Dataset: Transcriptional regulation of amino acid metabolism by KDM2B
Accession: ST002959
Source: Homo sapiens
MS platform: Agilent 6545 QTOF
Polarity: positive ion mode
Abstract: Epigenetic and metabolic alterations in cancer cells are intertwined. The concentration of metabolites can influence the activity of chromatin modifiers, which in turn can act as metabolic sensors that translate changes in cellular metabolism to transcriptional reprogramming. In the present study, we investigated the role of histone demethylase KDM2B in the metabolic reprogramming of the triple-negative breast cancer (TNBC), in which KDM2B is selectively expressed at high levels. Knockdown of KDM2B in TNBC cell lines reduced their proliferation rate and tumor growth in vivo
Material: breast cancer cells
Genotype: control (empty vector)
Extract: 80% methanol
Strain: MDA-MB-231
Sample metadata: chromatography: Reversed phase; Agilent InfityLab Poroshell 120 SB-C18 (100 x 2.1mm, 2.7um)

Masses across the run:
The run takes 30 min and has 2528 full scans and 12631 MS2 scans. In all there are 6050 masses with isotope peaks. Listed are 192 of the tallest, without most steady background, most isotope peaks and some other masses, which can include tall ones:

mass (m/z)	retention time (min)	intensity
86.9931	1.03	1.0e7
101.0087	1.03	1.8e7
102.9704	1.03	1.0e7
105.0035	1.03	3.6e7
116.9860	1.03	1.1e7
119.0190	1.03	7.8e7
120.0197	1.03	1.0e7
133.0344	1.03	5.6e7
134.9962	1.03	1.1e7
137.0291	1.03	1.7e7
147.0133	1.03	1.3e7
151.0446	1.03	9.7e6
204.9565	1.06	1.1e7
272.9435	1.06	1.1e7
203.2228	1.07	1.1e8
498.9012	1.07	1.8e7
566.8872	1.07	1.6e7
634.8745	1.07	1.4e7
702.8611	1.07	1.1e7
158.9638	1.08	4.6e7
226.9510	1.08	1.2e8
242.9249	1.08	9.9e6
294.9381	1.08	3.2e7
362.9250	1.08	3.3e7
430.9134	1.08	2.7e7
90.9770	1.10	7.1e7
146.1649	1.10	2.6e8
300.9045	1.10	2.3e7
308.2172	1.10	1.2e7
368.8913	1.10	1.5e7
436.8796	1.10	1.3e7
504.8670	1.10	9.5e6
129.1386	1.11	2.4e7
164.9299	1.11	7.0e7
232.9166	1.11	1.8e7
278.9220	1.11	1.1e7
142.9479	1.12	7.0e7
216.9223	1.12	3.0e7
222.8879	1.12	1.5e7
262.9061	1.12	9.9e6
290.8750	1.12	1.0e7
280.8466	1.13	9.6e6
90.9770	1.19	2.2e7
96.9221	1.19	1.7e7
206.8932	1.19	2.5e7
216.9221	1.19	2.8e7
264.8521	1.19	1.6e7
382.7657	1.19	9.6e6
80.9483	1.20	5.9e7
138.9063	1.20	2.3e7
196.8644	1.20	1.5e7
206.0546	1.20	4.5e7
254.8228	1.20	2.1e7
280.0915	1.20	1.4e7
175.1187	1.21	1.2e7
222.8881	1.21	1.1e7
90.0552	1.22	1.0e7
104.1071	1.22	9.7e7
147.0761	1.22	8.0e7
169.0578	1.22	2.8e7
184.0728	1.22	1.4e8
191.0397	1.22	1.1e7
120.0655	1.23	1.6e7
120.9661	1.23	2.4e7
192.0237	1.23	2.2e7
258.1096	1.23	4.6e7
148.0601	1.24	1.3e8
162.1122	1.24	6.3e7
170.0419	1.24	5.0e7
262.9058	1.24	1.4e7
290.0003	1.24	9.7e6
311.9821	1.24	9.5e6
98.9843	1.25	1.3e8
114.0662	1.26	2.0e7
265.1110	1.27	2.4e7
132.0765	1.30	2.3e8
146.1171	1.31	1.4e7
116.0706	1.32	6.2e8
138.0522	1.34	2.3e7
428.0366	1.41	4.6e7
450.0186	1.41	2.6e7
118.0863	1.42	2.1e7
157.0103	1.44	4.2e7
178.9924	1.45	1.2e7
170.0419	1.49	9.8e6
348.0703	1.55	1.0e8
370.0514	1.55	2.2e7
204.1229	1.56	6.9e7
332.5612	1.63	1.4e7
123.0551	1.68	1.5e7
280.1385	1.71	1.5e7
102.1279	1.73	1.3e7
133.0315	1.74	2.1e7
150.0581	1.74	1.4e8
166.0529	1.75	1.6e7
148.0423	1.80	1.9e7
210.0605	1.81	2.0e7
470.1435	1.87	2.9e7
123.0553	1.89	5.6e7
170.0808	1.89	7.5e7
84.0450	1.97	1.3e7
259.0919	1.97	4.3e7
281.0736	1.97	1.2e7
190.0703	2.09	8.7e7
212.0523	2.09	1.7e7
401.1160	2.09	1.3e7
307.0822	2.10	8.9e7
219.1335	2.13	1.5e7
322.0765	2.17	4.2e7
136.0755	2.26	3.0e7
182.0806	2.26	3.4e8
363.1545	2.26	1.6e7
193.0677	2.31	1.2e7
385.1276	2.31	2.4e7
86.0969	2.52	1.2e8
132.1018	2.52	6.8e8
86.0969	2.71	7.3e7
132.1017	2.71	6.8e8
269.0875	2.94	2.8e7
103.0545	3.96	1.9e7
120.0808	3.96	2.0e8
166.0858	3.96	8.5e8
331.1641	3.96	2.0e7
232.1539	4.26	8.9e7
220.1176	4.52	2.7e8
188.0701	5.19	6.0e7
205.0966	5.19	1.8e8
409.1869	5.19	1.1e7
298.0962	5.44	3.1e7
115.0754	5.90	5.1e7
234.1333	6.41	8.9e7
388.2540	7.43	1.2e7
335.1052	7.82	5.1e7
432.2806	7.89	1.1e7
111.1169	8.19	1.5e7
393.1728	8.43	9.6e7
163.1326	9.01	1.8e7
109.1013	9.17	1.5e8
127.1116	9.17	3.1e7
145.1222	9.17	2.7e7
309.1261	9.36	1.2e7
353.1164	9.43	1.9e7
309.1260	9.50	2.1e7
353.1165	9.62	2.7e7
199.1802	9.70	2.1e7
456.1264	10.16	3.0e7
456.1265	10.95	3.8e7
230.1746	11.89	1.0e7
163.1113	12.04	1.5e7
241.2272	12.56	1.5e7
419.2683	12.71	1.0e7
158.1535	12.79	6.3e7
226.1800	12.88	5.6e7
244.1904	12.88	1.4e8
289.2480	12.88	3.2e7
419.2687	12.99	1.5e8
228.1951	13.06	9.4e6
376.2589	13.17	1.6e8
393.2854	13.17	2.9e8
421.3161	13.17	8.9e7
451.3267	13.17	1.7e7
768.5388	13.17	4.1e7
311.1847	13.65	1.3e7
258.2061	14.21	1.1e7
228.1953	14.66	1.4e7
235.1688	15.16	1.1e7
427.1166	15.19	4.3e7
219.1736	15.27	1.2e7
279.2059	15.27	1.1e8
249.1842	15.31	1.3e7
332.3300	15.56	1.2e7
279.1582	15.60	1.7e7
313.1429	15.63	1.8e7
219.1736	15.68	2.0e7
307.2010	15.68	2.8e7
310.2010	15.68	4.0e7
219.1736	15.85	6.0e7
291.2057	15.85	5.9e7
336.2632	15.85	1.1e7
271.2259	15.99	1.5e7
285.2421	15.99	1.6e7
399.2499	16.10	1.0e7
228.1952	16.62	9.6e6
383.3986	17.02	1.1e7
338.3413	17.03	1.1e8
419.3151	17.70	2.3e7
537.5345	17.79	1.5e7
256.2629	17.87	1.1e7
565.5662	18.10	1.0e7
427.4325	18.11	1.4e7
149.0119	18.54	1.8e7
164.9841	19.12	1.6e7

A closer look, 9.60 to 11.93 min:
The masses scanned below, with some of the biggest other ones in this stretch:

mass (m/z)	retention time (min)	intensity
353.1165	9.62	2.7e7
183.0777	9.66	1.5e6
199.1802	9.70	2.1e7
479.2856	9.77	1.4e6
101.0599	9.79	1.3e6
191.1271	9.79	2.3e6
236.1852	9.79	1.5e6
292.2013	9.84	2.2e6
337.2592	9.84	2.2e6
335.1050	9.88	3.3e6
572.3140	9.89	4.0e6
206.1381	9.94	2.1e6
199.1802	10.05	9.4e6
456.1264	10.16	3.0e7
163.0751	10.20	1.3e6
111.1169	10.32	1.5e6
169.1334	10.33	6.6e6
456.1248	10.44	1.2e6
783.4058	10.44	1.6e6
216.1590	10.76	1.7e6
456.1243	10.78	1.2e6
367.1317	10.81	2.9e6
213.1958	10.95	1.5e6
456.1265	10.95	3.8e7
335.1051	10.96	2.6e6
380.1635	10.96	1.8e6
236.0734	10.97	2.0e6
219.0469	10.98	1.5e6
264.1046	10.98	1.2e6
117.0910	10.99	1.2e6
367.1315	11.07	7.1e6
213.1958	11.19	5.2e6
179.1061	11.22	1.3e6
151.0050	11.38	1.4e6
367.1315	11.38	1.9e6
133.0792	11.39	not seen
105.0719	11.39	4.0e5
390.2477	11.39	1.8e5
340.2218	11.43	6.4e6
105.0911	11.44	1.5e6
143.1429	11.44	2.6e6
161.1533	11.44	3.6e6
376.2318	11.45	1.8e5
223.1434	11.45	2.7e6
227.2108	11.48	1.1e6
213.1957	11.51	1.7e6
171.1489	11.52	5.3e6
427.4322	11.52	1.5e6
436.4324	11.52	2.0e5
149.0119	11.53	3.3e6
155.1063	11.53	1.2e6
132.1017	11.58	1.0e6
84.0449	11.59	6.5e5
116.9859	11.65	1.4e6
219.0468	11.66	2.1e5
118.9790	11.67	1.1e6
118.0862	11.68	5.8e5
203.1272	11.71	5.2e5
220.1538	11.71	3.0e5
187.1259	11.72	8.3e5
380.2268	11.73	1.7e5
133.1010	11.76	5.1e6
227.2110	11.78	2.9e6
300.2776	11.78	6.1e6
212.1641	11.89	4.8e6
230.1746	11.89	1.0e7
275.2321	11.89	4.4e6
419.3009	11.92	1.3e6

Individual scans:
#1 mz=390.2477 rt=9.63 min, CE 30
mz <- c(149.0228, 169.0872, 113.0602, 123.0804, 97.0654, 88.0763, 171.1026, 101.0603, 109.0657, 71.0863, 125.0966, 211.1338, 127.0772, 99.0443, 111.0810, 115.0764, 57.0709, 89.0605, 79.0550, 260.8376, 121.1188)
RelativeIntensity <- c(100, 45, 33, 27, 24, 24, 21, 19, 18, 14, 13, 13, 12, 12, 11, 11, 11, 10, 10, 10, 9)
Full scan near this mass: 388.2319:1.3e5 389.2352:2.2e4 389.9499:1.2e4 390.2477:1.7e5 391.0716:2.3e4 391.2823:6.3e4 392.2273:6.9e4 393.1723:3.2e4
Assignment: The ion is C19H36NO7+. Estimated probability 0.96.

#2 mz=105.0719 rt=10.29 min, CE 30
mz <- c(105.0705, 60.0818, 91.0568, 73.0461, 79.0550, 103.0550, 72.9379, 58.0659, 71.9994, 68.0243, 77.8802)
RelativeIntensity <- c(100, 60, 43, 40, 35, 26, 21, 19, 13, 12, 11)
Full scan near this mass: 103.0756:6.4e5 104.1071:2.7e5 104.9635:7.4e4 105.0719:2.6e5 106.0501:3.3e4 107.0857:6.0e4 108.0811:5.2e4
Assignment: Neutral losses: CH4O to 73.0461. Fragments with one fitting formula: 103.0550 C8H7+, 79.0550 C6H7+.

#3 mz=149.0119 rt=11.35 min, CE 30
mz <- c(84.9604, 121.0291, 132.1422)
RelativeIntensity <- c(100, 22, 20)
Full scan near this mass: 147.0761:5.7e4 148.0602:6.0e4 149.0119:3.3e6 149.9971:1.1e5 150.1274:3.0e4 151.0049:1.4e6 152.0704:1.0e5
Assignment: Reads as inorganic or metal-containing ion. This scan alone may not settle the call. Estimated probability 0.78.

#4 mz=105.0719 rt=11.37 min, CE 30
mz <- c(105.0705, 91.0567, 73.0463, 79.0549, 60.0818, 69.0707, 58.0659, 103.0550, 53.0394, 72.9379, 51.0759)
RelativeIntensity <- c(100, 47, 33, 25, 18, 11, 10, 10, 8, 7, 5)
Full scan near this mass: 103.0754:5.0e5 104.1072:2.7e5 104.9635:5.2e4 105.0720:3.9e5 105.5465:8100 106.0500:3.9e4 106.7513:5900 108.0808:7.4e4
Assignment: Neutral losses: CH4O to 73.0463. Fragments with one fitting formula: 103.0550 C8H7+, 79.0549 C6H7+.

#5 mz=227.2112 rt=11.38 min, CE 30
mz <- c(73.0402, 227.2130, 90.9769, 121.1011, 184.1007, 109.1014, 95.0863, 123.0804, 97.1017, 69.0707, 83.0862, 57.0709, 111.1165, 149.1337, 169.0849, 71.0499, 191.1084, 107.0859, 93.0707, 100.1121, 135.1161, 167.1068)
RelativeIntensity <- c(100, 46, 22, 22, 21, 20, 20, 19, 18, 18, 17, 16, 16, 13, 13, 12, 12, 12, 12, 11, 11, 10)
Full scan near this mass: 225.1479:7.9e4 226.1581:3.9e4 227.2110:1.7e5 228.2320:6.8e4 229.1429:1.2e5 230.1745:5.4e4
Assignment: Fragment formulas: 121.1011 C9H13+, 109.1014 C8H13+, 95.0863 C7H11+, 73.0402 C2H5N2O+. Best ion formula, uncertain: C13H27N2O+. Estimated probability 0.56.

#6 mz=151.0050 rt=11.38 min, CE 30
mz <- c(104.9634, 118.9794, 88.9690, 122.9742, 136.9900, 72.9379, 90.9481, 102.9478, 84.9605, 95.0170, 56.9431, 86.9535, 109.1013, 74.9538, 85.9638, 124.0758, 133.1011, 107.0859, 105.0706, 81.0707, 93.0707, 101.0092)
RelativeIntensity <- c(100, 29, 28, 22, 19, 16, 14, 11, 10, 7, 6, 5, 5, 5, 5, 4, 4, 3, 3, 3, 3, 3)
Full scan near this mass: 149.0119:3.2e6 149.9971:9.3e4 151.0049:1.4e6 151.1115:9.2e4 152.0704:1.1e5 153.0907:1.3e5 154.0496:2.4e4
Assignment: Reads as inorganic or metal-containing ion. Estimated probability 0.80.

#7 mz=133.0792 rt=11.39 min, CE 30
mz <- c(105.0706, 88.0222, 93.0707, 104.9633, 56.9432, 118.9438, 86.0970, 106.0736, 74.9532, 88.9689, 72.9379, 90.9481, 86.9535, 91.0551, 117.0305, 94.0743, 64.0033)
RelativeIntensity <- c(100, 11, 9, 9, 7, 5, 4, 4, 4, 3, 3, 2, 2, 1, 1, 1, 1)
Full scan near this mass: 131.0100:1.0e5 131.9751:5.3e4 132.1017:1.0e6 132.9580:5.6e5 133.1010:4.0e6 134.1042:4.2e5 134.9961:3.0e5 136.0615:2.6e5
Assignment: Assigned product ions: 88.0222 C3H6NS+, 86.0970 C5H12N+. Best ion formula, uncertain: C5H13N2S+. Much of the strong signal is not assigned to this ion.

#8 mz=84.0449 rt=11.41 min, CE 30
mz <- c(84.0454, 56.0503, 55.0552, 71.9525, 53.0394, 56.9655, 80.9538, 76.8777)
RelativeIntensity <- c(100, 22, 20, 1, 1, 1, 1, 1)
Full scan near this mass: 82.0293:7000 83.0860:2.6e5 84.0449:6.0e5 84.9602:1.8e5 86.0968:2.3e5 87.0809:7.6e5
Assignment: Neutral losses: CO to 56.0503. Fragments with one fitting formula: 56.0503 C3H6N+.

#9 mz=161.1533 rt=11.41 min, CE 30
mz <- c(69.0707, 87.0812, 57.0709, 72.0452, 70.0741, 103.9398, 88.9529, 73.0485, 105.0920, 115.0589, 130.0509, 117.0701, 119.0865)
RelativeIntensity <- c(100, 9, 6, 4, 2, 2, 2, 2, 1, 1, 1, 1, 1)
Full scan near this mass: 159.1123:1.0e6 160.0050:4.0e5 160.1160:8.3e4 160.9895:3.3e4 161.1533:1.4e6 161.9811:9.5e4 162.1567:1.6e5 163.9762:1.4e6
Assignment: Ion C9H21O2+, likely [M+H]+ of C9H20O2; structure open. Estimated probability 0.98.

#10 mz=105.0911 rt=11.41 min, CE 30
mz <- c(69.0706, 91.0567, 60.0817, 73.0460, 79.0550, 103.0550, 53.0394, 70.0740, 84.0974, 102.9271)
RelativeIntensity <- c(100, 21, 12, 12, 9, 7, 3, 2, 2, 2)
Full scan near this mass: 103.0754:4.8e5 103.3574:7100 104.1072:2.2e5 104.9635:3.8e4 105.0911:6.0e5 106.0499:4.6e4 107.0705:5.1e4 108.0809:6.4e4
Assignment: Ion C5H13O2+, likely [M+H]+ of C5H12O2; structure open. Estimated probability 0.94. Likely class: Organooxygen compounds.
Structure candidates for C5H12O2 [M+H]+, most likely first:
  neopentyl glycol, CC(C)(CO)CO 0.35
  1,5-Pentanediol, OCCCCCO 0.06
  CC(O)CC(C)O 0.03
  3-methylbutane-1,2-diol, CC(C)C(O)CO 0.03
  pentane-1,2-diol, CCCC(O)CO 0.03
  other 0.50

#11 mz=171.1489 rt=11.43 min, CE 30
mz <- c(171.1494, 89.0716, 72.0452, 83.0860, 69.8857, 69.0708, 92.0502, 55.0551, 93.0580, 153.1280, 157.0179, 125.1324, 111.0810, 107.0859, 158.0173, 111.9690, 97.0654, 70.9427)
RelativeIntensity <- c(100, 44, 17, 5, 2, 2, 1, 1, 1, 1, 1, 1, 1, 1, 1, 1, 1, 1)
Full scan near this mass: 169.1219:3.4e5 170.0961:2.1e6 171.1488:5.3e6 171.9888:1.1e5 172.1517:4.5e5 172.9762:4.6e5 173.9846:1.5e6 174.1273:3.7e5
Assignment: Tentatively 3-Cyclohexyl-1,1-dimethylurea, CN(C)C(=O)NC1CCCCC1 (C9H18N2O, [M+H]+). Estimated probability 0.66.
Structure candidates for C9H18N2O [M+H]+, most likely first:
  3-Cyclohexyl-1,1-dimethylurea, CN(C)C(=O)NC1CCCCC1 0.66
  other 0.34

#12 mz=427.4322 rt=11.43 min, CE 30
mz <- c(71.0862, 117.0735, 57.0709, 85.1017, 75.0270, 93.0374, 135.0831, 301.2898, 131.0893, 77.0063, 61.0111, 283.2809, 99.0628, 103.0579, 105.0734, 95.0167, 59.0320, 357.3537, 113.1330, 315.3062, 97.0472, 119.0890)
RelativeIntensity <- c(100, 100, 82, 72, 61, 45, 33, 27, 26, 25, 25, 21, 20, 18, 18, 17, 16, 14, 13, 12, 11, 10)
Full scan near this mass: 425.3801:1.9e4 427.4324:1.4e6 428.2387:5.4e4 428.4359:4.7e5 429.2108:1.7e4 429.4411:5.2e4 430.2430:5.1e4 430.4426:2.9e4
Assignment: Fragments with one fitting formula: 113.1330 C8H17+, 85.1017 C6H13+, 71.0862 C5H11+.

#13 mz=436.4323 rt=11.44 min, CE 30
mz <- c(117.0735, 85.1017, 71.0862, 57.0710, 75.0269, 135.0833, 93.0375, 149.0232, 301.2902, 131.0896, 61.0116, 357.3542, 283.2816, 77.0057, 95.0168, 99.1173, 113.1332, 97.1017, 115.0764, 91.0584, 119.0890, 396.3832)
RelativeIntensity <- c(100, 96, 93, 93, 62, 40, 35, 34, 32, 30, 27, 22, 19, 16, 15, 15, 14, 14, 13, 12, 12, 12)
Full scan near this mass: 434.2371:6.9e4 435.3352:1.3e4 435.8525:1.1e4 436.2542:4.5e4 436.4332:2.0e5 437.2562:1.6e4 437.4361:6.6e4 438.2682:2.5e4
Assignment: Fragments with one fitting formula: 113.1332 C8H17+, 99.1173 C7H15+, 97.1017 C7H13+, 85.1017 C6H13+, 71.0862 C5H11+.

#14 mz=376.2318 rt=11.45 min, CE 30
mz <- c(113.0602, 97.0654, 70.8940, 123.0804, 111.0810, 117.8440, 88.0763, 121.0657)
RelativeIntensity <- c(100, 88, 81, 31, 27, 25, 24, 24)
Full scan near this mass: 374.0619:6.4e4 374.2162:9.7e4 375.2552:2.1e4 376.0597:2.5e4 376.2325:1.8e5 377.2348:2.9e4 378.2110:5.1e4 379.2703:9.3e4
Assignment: Best ion formula, uncertain: C18H34NO7+. Estimated probability 0.54.
Structure candidates for C18H30O7 [M+NH4]+, most likely first:
  C=C(C)C(=O)OCCOC(=O)CCCCCOC(=O)CCCCCO 0.12
  other 0.88

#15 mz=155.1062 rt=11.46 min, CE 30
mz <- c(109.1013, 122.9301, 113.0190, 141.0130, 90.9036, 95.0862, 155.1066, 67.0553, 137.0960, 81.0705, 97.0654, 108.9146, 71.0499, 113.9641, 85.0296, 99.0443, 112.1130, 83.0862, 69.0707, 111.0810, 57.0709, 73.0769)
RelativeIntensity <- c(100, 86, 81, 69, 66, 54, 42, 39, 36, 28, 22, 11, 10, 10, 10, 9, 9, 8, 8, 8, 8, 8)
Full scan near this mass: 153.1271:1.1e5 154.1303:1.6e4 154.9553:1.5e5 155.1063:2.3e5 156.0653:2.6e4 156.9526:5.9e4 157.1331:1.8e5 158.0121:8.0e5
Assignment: Assigned ions: 137.0960 C9H13O+, 109.1013 C8H13+, 97.0654 C6H9O+, 95.0862 C7H11+, 81.0705 C6H9+, 67.0553 C5H7+. Ion C9H15O2+, likely [M+H]+ of C9H14O2; structure open.

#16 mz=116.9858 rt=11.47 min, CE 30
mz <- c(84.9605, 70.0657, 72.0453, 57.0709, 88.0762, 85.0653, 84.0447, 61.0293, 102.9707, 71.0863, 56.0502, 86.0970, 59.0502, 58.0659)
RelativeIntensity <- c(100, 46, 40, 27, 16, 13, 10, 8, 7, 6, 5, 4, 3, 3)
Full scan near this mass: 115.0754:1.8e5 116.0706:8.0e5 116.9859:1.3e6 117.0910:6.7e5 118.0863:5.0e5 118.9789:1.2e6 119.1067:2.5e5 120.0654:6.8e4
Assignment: Neutral losses: CH4O to 84.9605.

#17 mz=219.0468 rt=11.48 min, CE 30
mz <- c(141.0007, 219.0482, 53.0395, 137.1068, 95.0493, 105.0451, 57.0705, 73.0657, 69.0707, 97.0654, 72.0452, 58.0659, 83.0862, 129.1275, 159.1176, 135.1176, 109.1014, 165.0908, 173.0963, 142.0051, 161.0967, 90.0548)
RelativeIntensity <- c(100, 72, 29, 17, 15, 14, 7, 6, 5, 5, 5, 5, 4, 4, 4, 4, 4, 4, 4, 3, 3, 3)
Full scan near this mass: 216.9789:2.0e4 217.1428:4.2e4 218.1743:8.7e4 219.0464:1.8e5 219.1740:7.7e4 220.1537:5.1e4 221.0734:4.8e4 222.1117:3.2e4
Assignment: Likely Diphenylsulfone, O=S(=O)(c1ccccc1)c1ccccc1 (C12H10O2S, [M+H]+). Estimated probability 0.90. Likely class: Benzene and substituted derivatives.
Structure candidates for C12H10O2S [M+H]+, most likely first:
  Diphenylsulfone, O=S(=O)(c1ccccc1)c1ccccc1 0.90
  other 0.10

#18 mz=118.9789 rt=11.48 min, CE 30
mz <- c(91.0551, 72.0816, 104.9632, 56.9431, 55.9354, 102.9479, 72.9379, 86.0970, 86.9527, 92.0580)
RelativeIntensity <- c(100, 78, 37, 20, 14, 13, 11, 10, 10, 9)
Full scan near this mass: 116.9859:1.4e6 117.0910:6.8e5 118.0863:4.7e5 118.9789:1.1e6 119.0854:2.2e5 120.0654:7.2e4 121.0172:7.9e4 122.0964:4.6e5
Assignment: Reads as inorganic or metal-containing ion. This scan alone may not settle the call. Estimated probability 0.78.

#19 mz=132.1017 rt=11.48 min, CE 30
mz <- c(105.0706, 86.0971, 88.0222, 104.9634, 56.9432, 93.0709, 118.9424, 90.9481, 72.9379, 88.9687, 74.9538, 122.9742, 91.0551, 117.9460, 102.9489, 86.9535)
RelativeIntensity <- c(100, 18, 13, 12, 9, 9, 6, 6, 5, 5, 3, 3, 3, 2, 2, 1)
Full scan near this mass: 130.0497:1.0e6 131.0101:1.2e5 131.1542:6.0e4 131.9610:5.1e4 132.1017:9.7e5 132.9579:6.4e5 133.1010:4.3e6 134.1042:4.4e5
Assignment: The ion is C6H14NO2+. Much of the strong signal is not assigned to this ion.

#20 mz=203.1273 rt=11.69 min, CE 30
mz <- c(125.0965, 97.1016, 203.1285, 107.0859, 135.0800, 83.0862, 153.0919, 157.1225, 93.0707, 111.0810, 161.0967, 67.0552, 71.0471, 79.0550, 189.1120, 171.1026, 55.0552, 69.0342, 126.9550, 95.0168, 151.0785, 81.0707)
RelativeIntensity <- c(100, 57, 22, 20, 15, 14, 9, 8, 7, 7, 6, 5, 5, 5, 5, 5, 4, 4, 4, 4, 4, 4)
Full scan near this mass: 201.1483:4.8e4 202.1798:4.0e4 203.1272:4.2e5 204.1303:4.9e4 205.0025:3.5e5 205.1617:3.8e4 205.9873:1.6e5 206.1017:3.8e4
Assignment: The ion is C10H19O4+. Possibly formed in the source. Estimated probability 1.00.

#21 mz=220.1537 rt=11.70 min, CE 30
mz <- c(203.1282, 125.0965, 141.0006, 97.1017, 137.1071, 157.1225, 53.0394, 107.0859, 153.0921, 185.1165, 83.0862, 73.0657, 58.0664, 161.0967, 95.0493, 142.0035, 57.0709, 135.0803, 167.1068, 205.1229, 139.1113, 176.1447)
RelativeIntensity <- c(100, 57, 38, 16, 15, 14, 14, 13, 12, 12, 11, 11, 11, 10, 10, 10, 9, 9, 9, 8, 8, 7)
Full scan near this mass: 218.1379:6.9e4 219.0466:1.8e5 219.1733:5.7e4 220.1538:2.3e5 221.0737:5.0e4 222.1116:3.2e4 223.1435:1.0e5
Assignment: Ion C10H22NO4+, likely [M+NH4]+ of C10H18O4; structure open. Estimated probability 0.97.
Structure candidates for C10H18O4 [M+NH4]+, most likely first:
  COC(=O)CCCCCCCC(=O)O 0.11
  Sebacic acid, O=C(O)CCCCCCCCC(=O)O 0.06
  other 0.83

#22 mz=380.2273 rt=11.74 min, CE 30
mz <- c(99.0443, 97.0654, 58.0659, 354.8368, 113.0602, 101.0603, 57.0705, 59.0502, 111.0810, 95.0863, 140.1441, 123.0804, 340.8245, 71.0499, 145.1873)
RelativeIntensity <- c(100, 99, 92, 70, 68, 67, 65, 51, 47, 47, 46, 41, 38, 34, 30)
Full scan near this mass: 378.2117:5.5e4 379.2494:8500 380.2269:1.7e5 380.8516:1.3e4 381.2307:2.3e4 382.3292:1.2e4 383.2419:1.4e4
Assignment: Peaks explained: 99.0443 C5H7O2+, 97.0654 C6H9O+. The ion is C17H34NO8+. Estimated probability 0.95.

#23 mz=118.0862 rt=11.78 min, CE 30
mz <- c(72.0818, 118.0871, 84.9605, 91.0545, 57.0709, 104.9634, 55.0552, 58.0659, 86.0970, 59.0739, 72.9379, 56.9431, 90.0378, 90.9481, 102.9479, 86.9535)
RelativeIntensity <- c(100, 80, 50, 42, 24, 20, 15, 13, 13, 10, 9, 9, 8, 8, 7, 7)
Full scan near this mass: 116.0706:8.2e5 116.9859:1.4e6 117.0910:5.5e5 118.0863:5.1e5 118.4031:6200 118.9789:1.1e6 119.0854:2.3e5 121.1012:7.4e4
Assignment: Assigned ions: 72.0818 C4H10N+, 58.0659 C3H8N+, 57.0709 C4H9+, 55.0552 C4H7+. The ion is C5H12NO2+. Estimated probability 1.00. Likely class: Carboxylic acids and derivatives.

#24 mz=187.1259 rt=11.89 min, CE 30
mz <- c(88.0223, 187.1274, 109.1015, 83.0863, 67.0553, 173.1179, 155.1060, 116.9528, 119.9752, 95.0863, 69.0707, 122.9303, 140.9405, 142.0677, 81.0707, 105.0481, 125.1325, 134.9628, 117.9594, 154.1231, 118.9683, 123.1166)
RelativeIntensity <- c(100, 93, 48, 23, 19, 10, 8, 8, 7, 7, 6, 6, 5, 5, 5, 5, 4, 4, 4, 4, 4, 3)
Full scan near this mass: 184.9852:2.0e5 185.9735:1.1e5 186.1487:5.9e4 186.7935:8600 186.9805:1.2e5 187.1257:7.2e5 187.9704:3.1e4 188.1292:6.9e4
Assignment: Tentatively 3-cyclohexyl-1,1-dimethylthiourea, CN(C)C(=S)NC1CCCCC1 (C9H18N2S, [M+H]+). Estimated probability 0.58.
Structure candidates for C9H18N2S [M+H]+, most likely first:
  3-cyclohexyl-1,1-dimethylthiourea, CN(C)C(=S)NC1CCCCC1 0.58
  other 0.42

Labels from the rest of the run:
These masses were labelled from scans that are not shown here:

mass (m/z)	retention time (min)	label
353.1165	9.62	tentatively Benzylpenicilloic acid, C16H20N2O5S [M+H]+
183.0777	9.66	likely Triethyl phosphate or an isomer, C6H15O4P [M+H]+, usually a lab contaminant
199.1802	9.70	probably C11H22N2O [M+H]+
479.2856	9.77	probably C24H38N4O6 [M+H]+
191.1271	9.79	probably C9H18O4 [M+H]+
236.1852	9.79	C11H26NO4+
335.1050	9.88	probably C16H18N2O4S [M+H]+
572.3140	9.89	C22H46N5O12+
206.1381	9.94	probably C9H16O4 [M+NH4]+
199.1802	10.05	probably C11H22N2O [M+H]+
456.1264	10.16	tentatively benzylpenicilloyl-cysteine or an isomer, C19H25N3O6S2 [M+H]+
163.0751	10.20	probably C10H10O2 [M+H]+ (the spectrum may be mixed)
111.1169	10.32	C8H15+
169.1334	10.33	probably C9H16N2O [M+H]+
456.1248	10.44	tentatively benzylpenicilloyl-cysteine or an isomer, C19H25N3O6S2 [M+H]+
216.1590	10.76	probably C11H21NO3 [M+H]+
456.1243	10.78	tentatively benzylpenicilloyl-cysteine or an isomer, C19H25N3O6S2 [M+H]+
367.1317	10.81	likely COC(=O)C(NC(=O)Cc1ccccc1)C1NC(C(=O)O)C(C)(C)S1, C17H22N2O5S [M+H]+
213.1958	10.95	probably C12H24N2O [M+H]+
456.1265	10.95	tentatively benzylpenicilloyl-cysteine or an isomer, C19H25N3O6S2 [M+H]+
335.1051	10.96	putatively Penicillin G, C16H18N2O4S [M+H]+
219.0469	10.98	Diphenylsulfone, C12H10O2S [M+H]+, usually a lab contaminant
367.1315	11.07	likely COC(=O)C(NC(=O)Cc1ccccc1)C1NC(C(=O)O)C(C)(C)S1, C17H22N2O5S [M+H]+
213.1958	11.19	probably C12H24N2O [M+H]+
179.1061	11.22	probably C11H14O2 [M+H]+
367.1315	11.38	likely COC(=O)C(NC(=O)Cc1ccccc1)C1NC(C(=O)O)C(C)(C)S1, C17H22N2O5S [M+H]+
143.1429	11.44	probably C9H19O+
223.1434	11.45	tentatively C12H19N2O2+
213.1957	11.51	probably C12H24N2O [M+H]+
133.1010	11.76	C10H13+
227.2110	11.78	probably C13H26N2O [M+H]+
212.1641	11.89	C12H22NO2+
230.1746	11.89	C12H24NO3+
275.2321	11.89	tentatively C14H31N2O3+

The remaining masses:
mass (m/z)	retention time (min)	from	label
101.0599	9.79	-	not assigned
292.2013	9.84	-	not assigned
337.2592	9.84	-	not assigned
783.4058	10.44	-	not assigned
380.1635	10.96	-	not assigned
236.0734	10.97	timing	probably [M+NH4]+ of the molecule that gives 219.0469 (Diphenylsulfone), usually a lab contaminant
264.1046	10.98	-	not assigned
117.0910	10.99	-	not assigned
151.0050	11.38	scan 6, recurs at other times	probably an inorganic or metal-containing ion (perhaps background, or a peak's tail)
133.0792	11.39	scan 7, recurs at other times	tentatively C5H13N2S+ (the spectrum may be mixed) (not in the survey scan, so doubtful) (perhaps background, or a peak's tail)
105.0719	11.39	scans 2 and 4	not assigned
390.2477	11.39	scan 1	C19H36NO7+
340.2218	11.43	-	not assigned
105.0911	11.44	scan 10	probably C5H12O2 [M+H]+
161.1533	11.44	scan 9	probably C9H20O2 [M+H]+
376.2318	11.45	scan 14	tentatively C18H34NO7+
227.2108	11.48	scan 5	tentatively C13H27N2O+
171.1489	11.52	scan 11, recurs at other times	tentatively 3-Cyclohexyl-1,1-dimethylurea, C9H18N2O [M+H]+ (perhaps background, or a peak's tail)
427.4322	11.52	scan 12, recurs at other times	not assigned (perhaps background, or a peak's tail)
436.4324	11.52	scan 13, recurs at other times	not assigned (perhaps background, or a peak's tail)
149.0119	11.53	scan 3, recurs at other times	probably an inorganic or metal-containing ion (perhaps background, or a peak's tail)
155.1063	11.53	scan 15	probably C9H14O2 [M+H]+
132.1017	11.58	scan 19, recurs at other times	probably C6H14NO2+ (the spectrum may be mixed) (perhaps background, or a peak's tail)
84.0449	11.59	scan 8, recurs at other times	not assigned (perhaps background, or a peak's tail)
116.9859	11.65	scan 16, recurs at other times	not assigned (perhaps background, or a peak's tail)
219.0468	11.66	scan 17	likely Diphenylsulfone, C12H10O2S [M+H]+, usually a lab contaminant
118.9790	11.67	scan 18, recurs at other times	probably an inorganic or metal-containing ion (perhaps background, or a peak's tail)
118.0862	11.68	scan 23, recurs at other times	C5H12NO2+ (perhaps background, or a peak's tail)
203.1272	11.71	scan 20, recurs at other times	C10H19O4+ (perhaps background, or a peak's tail)
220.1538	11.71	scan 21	probably C10H18O4 [M+NH4]+
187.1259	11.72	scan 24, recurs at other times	tentatively 3-cyclohexyl-1,1-dimethylthiourea, C9H18N2S [M+H]+ (perhaps background, or a peak's tail)
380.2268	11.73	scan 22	C17H34NO8+
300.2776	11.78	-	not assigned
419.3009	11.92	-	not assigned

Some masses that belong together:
- At 10.98 min, 2 masses probably come from one molecule, Diphenylsulfone (C12H10O2S), usually a lab contaminant: 219.0469 [M+H]+ and 236.0734 [M+NH4]+.